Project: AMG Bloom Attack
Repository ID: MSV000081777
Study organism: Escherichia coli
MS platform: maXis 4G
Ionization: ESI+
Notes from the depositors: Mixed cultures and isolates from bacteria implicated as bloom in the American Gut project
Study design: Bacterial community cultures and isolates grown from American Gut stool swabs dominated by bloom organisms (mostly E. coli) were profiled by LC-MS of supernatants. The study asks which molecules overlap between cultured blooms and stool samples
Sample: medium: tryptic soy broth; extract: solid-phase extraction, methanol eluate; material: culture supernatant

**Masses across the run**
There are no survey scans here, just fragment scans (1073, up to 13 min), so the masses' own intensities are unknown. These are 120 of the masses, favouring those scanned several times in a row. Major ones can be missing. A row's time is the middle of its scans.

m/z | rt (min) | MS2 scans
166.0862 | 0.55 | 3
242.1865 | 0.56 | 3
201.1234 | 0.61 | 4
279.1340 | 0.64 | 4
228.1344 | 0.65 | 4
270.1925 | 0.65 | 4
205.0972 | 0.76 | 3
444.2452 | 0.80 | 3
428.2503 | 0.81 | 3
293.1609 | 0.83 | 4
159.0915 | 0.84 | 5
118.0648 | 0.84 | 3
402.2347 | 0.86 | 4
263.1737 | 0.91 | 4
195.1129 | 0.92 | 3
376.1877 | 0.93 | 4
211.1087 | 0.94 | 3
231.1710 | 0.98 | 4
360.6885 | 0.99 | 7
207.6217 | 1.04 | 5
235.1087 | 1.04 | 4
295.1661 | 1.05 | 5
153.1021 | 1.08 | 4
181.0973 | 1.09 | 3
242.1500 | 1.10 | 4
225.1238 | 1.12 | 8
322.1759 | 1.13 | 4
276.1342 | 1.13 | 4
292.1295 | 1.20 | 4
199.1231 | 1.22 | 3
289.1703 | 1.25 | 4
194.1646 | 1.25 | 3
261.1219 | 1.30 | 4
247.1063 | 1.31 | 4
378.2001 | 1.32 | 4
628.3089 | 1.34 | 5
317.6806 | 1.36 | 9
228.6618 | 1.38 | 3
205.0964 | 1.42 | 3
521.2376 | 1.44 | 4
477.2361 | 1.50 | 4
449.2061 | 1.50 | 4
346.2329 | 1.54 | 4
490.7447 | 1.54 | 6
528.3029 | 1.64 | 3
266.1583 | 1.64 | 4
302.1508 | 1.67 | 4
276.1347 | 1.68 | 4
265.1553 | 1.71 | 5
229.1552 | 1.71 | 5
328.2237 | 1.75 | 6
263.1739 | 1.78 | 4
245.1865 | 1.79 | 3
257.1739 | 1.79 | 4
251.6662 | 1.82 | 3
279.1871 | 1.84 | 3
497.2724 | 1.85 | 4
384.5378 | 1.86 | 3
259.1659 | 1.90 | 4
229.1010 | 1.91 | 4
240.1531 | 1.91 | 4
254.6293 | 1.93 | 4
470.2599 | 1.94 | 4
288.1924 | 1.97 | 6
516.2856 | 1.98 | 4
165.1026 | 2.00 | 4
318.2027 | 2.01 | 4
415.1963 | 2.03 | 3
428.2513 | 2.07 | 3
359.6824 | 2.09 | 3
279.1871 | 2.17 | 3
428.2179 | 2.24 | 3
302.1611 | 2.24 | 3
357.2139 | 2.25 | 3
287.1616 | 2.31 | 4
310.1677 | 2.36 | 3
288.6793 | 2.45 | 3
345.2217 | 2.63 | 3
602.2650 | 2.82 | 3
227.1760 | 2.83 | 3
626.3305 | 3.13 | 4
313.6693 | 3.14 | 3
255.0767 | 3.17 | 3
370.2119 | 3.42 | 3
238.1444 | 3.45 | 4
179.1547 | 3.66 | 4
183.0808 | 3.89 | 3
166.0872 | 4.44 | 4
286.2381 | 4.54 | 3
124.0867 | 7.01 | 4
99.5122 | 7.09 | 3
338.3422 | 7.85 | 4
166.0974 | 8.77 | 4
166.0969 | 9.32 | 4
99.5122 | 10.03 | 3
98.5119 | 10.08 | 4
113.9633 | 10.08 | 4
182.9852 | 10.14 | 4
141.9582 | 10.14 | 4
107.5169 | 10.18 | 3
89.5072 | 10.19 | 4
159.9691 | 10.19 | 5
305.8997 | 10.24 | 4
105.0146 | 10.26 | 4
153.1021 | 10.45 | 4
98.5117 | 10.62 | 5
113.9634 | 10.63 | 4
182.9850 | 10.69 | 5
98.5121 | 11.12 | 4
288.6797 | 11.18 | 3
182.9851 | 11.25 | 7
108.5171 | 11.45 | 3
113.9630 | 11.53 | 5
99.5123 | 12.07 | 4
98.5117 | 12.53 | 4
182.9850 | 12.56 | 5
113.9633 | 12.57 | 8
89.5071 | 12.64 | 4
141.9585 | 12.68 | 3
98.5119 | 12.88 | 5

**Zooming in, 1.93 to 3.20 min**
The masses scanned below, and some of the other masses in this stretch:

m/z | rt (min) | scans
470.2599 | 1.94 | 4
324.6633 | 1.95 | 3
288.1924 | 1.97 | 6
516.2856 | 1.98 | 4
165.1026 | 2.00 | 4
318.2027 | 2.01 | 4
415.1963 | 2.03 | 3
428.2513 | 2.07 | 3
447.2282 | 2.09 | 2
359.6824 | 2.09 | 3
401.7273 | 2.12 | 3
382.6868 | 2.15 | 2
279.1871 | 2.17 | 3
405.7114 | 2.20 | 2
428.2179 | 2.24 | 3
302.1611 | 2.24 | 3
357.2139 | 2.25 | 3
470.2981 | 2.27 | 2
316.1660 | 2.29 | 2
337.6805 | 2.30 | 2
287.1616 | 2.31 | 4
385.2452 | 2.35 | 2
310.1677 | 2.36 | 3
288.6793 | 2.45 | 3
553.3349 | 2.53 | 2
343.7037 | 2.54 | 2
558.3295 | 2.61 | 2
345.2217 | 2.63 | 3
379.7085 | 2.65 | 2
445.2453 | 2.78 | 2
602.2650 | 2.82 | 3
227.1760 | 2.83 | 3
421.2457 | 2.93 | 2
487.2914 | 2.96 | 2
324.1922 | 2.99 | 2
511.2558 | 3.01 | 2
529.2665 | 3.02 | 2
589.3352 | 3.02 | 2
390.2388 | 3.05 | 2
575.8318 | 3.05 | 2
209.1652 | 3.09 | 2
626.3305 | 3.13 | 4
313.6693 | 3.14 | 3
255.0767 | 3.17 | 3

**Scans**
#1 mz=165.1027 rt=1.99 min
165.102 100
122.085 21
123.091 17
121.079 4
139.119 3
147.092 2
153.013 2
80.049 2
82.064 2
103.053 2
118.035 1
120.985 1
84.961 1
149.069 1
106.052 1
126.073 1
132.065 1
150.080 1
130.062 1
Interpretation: C9H13N2O+; most likely C9H12N2O as [M+H]+. No structure assigned. (p = 0.96).
Peaks: m/z 80.049 C5H6N+; m/z 82.064 C5H8N+; m/z 103.053 C8H7+; m/z 123.091 C7H11N2+; m/z 147.092 C9H11N2+; m/z 149.069 C8H9N2O+; m/z 165.102 C9H13N2O+ (precursor)

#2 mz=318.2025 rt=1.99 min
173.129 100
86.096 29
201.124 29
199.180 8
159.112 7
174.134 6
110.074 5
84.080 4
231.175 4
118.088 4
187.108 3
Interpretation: C14H28N3O5+; most likely C14H27N3O5 as [M+H]+. No structure assigned. (p = 0.97). Class: Carboxylic acids and derivatives.
Peaks: m/z 84.080 C5H10N+; m/z 86.096 C5H12N+; m/z 159.112 C7H15N2O2+; m/z 173.129 C8H17N2O2+; m/z 199.180 C11H23N2O+; m/z 201.124 C9H17N2O3+
Structure candidates for C14H27N3O5 [M+H]+, most likely first: 0.19 Ser-Leu-Val, CC(C)CC(NC(=O)C(N)CO)C(=O)NC(C(=O)O)C(C)C; 0.11 Ser-Ile-Val, CCC(C)C(NC(=O)C(N)CO)C(=O)NC(C(=O)O)C(C)C; 0.70 none of these

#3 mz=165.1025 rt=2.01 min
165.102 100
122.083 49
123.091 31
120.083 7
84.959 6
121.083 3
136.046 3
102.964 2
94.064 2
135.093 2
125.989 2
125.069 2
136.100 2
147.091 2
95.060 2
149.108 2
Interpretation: C9H13N2O+; most likely C9H12N2O as [M+H]+. No structure assigned. (p = 0.96).
Peaks: m/z 94.064 C6H8N+; m/z 123.091 C7H11N2+; m/z 135.093 C8H11N2+; m/z 165.102 C9H13N2O+ (precursor)

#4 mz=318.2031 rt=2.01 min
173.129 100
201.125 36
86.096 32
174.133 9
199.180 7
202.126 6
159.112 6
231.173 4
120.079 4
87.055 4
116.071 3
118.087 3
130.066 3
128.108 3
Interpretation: C14H28N3O5+; most likely C14H27N3O5 as [M+H]+. No structure assigned. (p = 0.97).
Peaks: m/z 86.096 C5H12N+; m/z 159.112 C7H15N2O2+; m/z 173.129 C8H17N2O2+; m/z 199.180 C11H23N2O+
Structure candidates for C14H27N3O5 [M+H]+, most likely first: 0.19 Ser-Leu-Val, CC(C)CC(NC(=O)C(N)CO)C(=O)NC(C(=O)O)C(C)C; 0.11 Ser-Ile-Val, CCC(C)C(NC(=O)C(N)CO)C(=O)NC(C(=O)O)C(C)C; 0.70 none of these

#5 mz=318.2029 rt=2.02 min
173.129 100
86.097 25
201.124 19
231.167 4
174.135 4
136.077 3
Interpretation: C14H28N3O5+; most likely C14H27N3O5 as [M+H]+. No structure assigned. (p = 0.99).
Peaks: m/z 86.097 C5H12N+; m/z 173.129 C8H17N2O2+; m/z 201.124 C9H17N2O3+
Structure candidates for C14H27N3O5 [M+H]+, most likely first: 0.19 Ser-Leu-Val, CC(C)CC(NC(=O)C(N)CO)C(=O)NC(C(=O)O)C(C)C; 0.11 Ser-Ile-Val, CCC(C)C(NC(=O)C(N)CO)C(=O)NC(C(=O)O)C(C)C; 0.70 none of these

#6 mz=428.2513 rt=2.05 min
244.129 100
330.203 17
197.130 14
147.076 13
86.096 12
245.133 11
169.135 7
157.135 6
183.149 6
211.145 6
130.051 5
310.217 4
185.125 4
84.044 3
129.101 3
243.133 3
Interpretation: C19H34N5O6+; most likely C19H33N5O6 as [M+H]+. No structure assigned. (p = 0.98).
Peaks: m/z 86.096 C5H12N+; m/z 130.051 C5H8NO3+; m/z 147.076 C5H11N2O3+; m/z 157.135 C8H17N2O+; m/z 169.135 C9H17N2O+; m/z 183.149 C10H19N2O+; m/z 197.130 C15H17+; m/z 211.145 C11H19N2O2+; m/z 244.129 C10H18N3O4+; m/z 330.203 C15H28N3O5+
Structure candidates for C19H33N5O6 [M+H]+, most likely first: 0.08 CCC(C)C(NC(=O)C(C)N)C(=O)N1CCCC1C(=O)NC(CCC(N)=O)C(=O)O (in silico); 0.05 CC(C)CC(NC(=O)C(C)N)C(=O)N1CCCC1C(=O)NC(CCC(N)=O)C(=O)O (in silico); 0.87 none of these

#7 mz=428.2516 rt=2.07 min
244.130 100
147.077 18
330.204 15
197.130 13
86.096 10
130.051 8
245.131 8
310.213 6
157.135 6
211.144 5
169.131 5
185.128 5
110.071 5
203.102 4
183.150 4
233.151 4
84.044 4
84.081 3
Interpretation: C19H34N5O6+; most likely C19H33N5O6 as [M+H]+. No structure assigned. (p = 0.98).
Peaks: m/z 86.096 C5H12N+; m/z 110.071 C5H8N3+; m/z 130.051 C5H8NO3+; m/z 147.077 C5H11N2O3+; m/z 183.150 C10H19N2O+; m/z 185.128 C9H17N2O2+; m/z 197.130 C10H17N2O2+; m/z 203.102 C8H15N2O4+; m/z 211.144 C11H19N2O2+; m/z 310.213 C16H28N3O3+
Structure candidates for C19H33N5O6 [M+H]+, most likely first: 0.08 CCC(C)C(NC(=O)C(C)N)C(=O)N1CCCC1C(=O)NC(CCC(N)=O)C(=O)O (in silico); 0.05 CC(C)CC(NC(=O)C(C)N)C(=O)N1CCCC1C(=O)NC(CCC(N)=O)C(=O)O (in silico); 0.87 none of these

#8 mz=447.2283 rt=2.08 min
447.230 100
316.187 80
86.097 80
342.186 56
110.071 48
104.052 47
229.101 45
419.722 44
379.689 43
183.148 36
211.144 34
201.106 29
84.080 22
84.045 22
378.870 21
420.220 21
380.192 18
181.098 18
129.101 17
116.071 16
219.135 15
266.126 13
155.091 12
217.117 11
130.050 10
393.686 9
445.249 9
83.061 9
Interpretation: C19H35N4O6S+; most likely C19H34N4O6S as [M+H]+. No structure assigned. (p = 0.95).
Peaks: m/z 83.061 C4H7N2+; m/z 84.045 C4H6NO+; m/z 84.080 C5H10N+; m/z 86.097 C5H12N+; m/z 104.052 C4H10NS+; m/z 110.071 C5H8N3+; m/z 116.071 C5H10NO2+; m/z 129.101 C6H13N2O+; m/z 130.050 C5H8NO3+; m/z 155.091 C6H11N4O+; m/z 181.098 C9H13N2O2+; m/z 183.148 C10H19N2O+; m/z 201.106 C9H17N2OS+; m/z 211.144 C11H19N2O2+; m/z 217.117 C9H17N2O4+; m/z 219.135 C9H19N2O4+; m/z 316.187 C14H26N3O5+; m/z 342.186 C16H28N3O3S+; m/z 420.220 C18H34N3O6S+; m/z 447.230 C19H35N4O6S+ (precursor)
Structure candidates for C19H34N4O6S [M+H]+, most likely first: 0.08 CSCCC(N)C(=O)N1CCCC1C(=O)NC(CC(C)C)C(=O)NC(CO)C(=O)O (in silico); 0.07 CCC(C)C(NC(=O)C1CCCN1C(=O)C(N)CCSC)C(=O)NC(CO)C(=O)O (in silico); 0.85 none of these

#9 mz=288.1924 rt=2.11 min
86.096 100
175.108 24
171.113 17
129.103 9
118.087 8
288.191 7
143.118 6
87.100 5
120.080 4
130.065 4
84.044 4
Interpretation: C13H26N3O4+; most likely C13H25N3O4 as [M+H]+. No structure assigned. (p = 1.00).
Peaks: m/z 86.096 C5H12N+; m/z 118.087 C5H12NO2+; m/z 120.080 C8H10N+; m/z 129.103 C6H13N2O+; m/z 130.065 C9H8N+; m/z 143.118 C7H15N2O+; m/z 171.113 C8H15N2O2+; m/z 175.108 C7H15N2O3+; m/z 288.191 C13H26N3O4+ (precursor)
Structure candidates for C13H25N3O4 [M+H]+, most likely first: 0.28 Leu-Gly-Val, CC(C)CC(N)C(=O)NCC(=O)NC(C(=O)O)C(C)C; 0.17 Ile-Gly-Val, CCC(C)C(N)C(=O)NCC(=O)NC(C(=O)O)C(C)C; 0.55 none of these

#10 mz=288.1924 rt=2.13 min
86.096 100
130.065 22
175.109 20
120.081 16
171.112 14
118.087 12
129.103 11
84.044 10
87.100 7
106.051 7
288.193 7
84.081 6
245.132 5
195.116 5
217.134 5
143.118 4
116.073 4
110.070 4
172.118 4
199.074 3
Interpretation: C13H26N3O4+; most likely C13H25N3O4 as [M+H]+. No structure assigned. (p = 0.96).
Peaks: m/z 84.044 C4H6NO+; m/z 84.081 C5H10N+; m/z 86.096 C5H12N+; m/z 106.051 C3H8NO3+; m/z 118.087 C5H12NO2+; m/z 120.081 C8H10N+; m/z 129.103 C6H13N2O+; m/z 130.065 C9H8N+; m/z 143.118 C7H15N2O+; m/z 171.112 C8H15N2O2+; m/z 175.109 C7H15N2O3+; m/z 217.134 C13H17N2O+; m/z 288.193 C13H26N3O4+ (precursor)
Structure candidates for C13H25N3O4 [M+H]+, most likely first: 0.28 Leu-Gly-Val, CC(C)CC(N)C(=O)NCC(=O)NC(C(=O)O)C(C)C; 0.17 Ile-Gly-Val, CCC(C)C(N)C(=O)NCC(=O)NC(C(=O)O)C(C)C; 0.55 none of these

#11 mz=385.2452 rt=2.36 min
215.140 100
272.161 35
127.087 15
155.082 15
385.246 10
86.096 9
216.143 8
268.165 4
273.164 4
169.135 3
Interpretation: C18H33N4O5+; most likely C18H32N4O5 as [M+H]+. No structure assigned. (p = 1.00).
Peaks: m/z 86.096 C5H12N+; m/z 127.087 C6H11N2O+; m/z 155.082 C7H11N2O2+; m/z 215.140 C10H19N2O3+; m/z 385.246 C18H33N4O5+ (precursor)
Structure candidates for C18H32N4O5 [M+H]+, most likely first: 0.11 CCC(C)C(N)C(=O)NCC(=O)N1CCCC1C(=O)NC(C(=O)O)C(C)C (in silico); 0.11 CC(C)CC(N)C(=O)NCC(=O)N1CCCC1C(=O)NC(C(=O)O)C(C)C (in silico); 0.78 none of these

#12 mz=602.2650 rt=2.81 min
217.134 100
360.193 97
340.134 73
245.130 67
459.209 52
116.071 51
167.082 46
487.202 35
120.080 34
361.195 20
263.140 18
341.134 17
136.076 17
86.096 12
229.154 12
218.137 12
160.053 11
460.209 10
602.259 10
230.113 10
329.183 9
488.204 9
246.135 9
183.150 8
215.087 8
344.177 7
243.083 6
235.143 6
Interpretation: C29H40N5O7S+; most likely C29H39N5O7S as [M+H]+. No structure assigned. (p = 0.95).
Peaks: m/z 86.096 C5H12N+; m/z 116.071 C5H10NO2+; m/z 120.080 C8H10N+; m/z 136.076 C8H10NO+; m/z 160.053 C5H10N3OS+; m/z 167.082 C8H11N2O2+; m/z 183.150 C10H19N2O+; m/z 217.134 C13H17N2O+; m/z 229.154 C11H21N2O3+; m/z 230.113 C9H16N3O4+; m/z 235.143 C13H19N2O2+; m/z 243.083 C15H15OS+; m/z 487.202 C24H31N4O5S+; m/z 602.259 C29H40N5O7S+ (precursor)
Structure candidates for C29H39N5O7S [M+H]+, most likely first: 0.22 CSCCC(NC(=O)C1CCC(=O)N1)C(=O)N1CCCC1C(=O)NC(Cc1ccccc1)C(=O)N1CCCC1C(=O)O (in silico); 0.78 none of these

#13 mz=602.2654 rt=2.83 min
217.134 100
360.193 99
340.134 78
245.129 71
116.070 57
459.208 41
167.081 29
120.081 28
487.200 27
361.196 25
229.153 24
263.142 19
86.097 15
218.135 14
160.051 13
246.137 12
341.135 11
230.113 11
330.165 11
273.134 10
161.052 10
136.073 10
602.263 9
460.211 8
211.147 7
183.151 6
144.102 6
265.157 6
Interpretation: C29H40N5O7S+; most likely C29H39N5O7S as [M+H]+. No structure assigned. (p = 0.99).
Peaks: m/z 86.097 C5H12N+; m/z 116.070 C5H10NO2+; m/z 120.081 C8H10N+; m/z 144.102 C7H14NO2+; m/z 160.051 C8H6N3O+; m/z 167.081 C8H11N2O2+; m/z 211.147 C16H19+; m/z 217.134 C13H17N2O+; m/z 229.153 C11H21N2O3+; m/z 230.113 C9H16N3O4+; m/z 246.137 C9H20N5OS+; m/z 602.263 C29H40N5O7S+ (precursor)
Structure candidates for C29H39N5O7S [M+H]+, most likely first: 0.21 CSCCC(NC(=O)C1CCC(=O)N1)C(=O)N1CCCC1C(=O)NC(Cc1ccccc1)C(=O)N1CCCC1C(=O)O (in silico); 0.79 none of these

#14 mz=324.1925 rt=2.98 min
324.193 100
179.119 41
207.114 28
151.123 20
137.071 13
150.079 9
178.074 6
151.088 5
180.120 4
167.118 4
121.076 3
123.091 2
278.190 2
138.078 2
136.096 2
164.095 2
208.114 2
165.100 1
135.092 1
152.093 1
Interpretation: C16H26N3O4+; most likely C16H25N3O4 as [M+H]+. No structure assigned. (p = 0.99). Class: Carboxylic acids and derivatives.
Peaks: m/z 121.076 C7H9N2+; m/z 123.091 C7H11N2+; m/z 136.096 C5H14NO3+; m/z 137.071 C7H9N2O+; m/z 151.123 C9H15N2+; m/z 167.118 C9H15N2O+; m/z 179.119 C10H15N2O+; m/z 207.114 C11H15N2O2+; m/z 324.193 C16H26N3O4+ (precursor)

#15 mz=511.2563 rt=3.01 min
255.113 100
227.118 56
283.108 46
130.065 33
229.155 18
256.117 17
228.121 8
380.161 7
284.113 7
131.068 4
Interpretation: C27H35N4O6+; most likely C27H34N4O6 as [M+H]+. No structure assigned. (p = 0.96).
Peaks: m/z 130.065 C9H8N+; m/z 227.118 C14H15N2O+; m/z 229.155 C11H21N2O3+; m/z 255.113 C15H15N2O2+; m/z 283.108 C16H15N2O3+

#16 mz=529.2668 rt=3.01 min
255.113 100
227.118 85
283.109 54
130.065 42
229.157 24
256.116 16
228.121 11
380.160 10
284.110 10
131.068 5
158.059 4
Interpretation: Ion formula C27H37N4O7+; adduct and structure open. This ion alone may not settle the call. (p = 0.91).
Peaks: m/z 130.065 C9H8N+; m/z 158.059 C10H8NO+; m/z 227.118 C14H15N2O+; m/z 255.113 C15H15N2O2+

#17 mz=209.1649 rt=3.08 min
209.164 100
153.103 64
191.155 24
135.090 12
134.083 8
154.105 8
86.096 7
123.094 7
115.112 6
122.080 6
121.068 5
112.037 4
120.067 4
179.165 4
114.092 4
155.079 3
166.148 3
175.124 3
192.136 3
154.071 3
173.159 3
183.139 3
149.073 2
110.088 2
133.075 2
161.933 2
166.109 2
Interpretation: C12H21N2O+; most likely C12H20N2O as [M+H]+. No structure assigned. (p = 0.82).
Peaks: m/z 86.096 C5H12N+; m/z 114.092 C6H12NO+; m/z 115.112 C7H15O+; m/z 135.090 C8H11N2+; m/z 153.103 C8H13N2O+; m/z 175.124 C11H15N2+; m/z 191.155 C12H19N2+; m/z 192.136 C12H18NO+; m/z 209.164 C12H21N2O+ (precursor)

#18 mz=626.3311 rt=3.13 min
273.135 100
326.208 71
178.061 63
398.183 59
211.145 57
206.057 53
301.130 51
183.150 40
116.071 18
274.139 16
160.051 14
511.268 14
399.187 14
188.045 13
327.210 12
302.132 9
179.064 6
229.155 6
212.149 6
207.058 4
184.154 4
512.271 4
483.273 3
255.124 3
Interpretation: C31H44N7O7+; most likely C31H43N7O7 as [M+H]+. No structure assigned. (p = 0.96).
Peaks: m/z 116.071 C5H10NO2+; m/z 160.051 C8H6N3O+; m/z 178.061 C8H8N3O2+; m/z 183.150 C10H19N2O+; m/z 188.045 C9H6N3O2+; m/z 206.057 C9H8N3O3+; m/z 211.145 C11H19N2O2+; m/z 229.155 C11H21N2O3+; m/z 398.183 C20H24N5O4+

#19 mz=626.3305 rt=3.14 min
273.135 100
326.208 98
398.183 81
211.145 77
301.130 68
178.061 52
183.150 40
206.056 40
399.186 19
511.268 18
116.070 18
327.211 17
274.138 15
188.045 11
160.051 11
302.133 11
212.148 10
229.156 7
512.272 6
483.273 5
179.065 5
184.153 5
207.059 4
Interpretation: C31H44N7O7+; most likely C31H43N7O7 as [M+H]+. No structure assigned. (p = 0.96).
Peaks: m/z 116.070 C5H10NO2+; m/z 160.051 C8H6N3O+; m/z 178.061 C8H8N3O2+; m/z 183.150 C10H19N2O+; m/z 188.045 C9H6N3O2+; m/z 206.056 C9H8N3O3+; m/z 211.145 C11H19N2O2+; m/z 398.183 C20H24N5O4+

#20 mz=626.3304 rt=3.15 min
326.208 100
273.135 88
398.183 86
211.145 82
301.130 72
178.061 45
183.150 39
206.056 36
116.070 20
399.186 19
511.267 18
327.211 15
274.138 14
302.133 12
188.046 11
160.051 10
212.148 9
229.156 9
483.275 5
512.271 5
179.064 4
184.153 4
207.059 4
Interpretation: C31H44N7O7+; most likely C31H43N7O7 as [M+H]+. No structure assigned. (p = 0.96).
Peaks: m/z 116.070 C5H10NO2+; m/z 160.051 C8H6N3O+; m/z 178.061 C8H8N3O2+; m/z 183.150 C10H19N2O+; m/z 188.046 C9H6N3O2+; m/z 206.056 C9H8N3O3+; m/z 211.145 C11H19N2O2+; m/z 398.183 C20H24N5O4+

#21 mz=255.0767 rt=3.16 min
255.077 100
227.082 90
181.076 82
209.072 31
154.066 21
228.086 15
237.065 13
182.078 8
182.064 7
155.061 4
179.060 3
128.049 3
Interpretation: Level 3: related to the [M+H]+ ion of 11-Hydroxycanthin-6-one, O=c1cccc2c1c1cc[nH]c3ccc(=O)n2c31, with +H2O (+18.0106 Da). That gives C14H11N2O3+. Probably water added: a hydrated form, or a less dehydrated ion of the same compound; the site is not known. The scaffold is a hypothesis.
Peaks: m/z 128.049 C9H6N+; m/z 154.066 C11H8N+; m/z 155.061 C10H7N2+; m/z 179.060 C12H7N2+; m/z 181.076 C12H9N2+; m/z 209.072 C13H9N2O+; m/z 227.082 C13H11N2O2+; m/z 237.065 C14H9N2O2+; m/z 255.077 C14H11N2O3+ (precursor)

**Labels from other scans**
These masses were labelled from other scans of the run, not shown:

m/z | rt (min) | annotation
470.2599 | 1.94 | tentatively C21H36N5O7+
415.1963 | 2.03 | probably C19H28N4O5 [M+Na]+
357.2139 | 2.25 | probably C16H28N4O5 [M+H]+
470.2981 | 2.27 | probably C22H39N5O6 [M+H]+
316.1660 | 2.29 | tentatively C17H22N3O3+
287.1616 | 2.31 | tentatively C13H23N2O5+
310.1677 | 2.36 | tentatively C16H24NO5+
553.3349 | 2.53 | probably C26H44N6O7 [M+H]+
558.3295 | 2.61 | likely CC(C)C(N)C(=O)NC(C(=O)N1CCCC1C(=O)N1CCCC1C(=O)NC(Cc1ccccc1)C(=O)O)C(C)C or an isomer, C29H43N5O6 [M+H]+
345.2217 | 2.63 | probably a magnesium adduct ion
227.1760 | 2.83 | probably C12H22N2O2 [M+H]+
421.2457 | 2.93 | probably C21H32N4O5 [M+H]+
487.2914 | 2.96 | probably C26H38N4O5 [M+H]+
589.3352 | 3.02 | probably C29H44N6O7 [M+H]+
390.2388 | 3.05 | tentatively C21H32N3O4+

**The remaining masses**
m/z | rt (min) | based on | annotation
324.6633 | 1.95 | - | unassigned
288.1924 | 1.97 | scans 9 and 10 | probably C13H25N3O4 [M+H]+
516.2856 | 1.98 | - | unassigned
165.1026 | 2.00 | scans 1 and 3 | probably C9H12N2O [M+H]+
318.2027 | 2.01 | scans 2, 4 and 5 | probably C14H27N3O5 [M+H]+
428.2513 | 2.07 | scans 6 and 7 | probably C19H33N5O6 [M+H]+
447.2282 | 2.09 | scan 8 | probably C19H34N4O6S [M+H]+
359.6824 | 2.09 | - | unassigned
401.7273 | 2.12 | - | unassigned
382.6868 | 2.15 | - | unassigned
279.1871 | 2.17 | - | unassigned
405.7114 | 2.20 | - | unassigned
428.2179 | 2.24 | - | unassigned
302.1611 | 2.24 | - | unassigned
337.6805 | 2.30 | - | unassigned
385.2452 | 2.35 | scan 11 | probably C18H32N4O5 [M+H]+
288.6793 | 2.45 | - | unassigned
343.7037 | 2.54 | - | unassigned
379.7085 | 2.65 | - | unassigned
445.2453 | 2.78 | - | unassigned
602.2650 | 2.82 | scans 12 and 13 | probably C29H39N5O7S [M+H]+
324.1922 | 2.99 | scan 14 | probably C16H25N3O4 [M+H]+
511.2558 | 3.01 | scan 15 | probably C27H34N4O6 [M+H]+
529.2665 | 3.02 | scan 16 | probably C27H37N4O7+
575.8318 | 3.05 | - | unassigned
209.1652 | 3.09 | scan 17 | probably C12H20N2O [M+H]+
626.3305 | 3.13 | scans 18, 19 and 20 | probably C31H43N7O7 [M+H]+
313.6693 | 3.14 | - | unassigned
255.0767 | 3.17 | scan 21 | C14H11N2O3+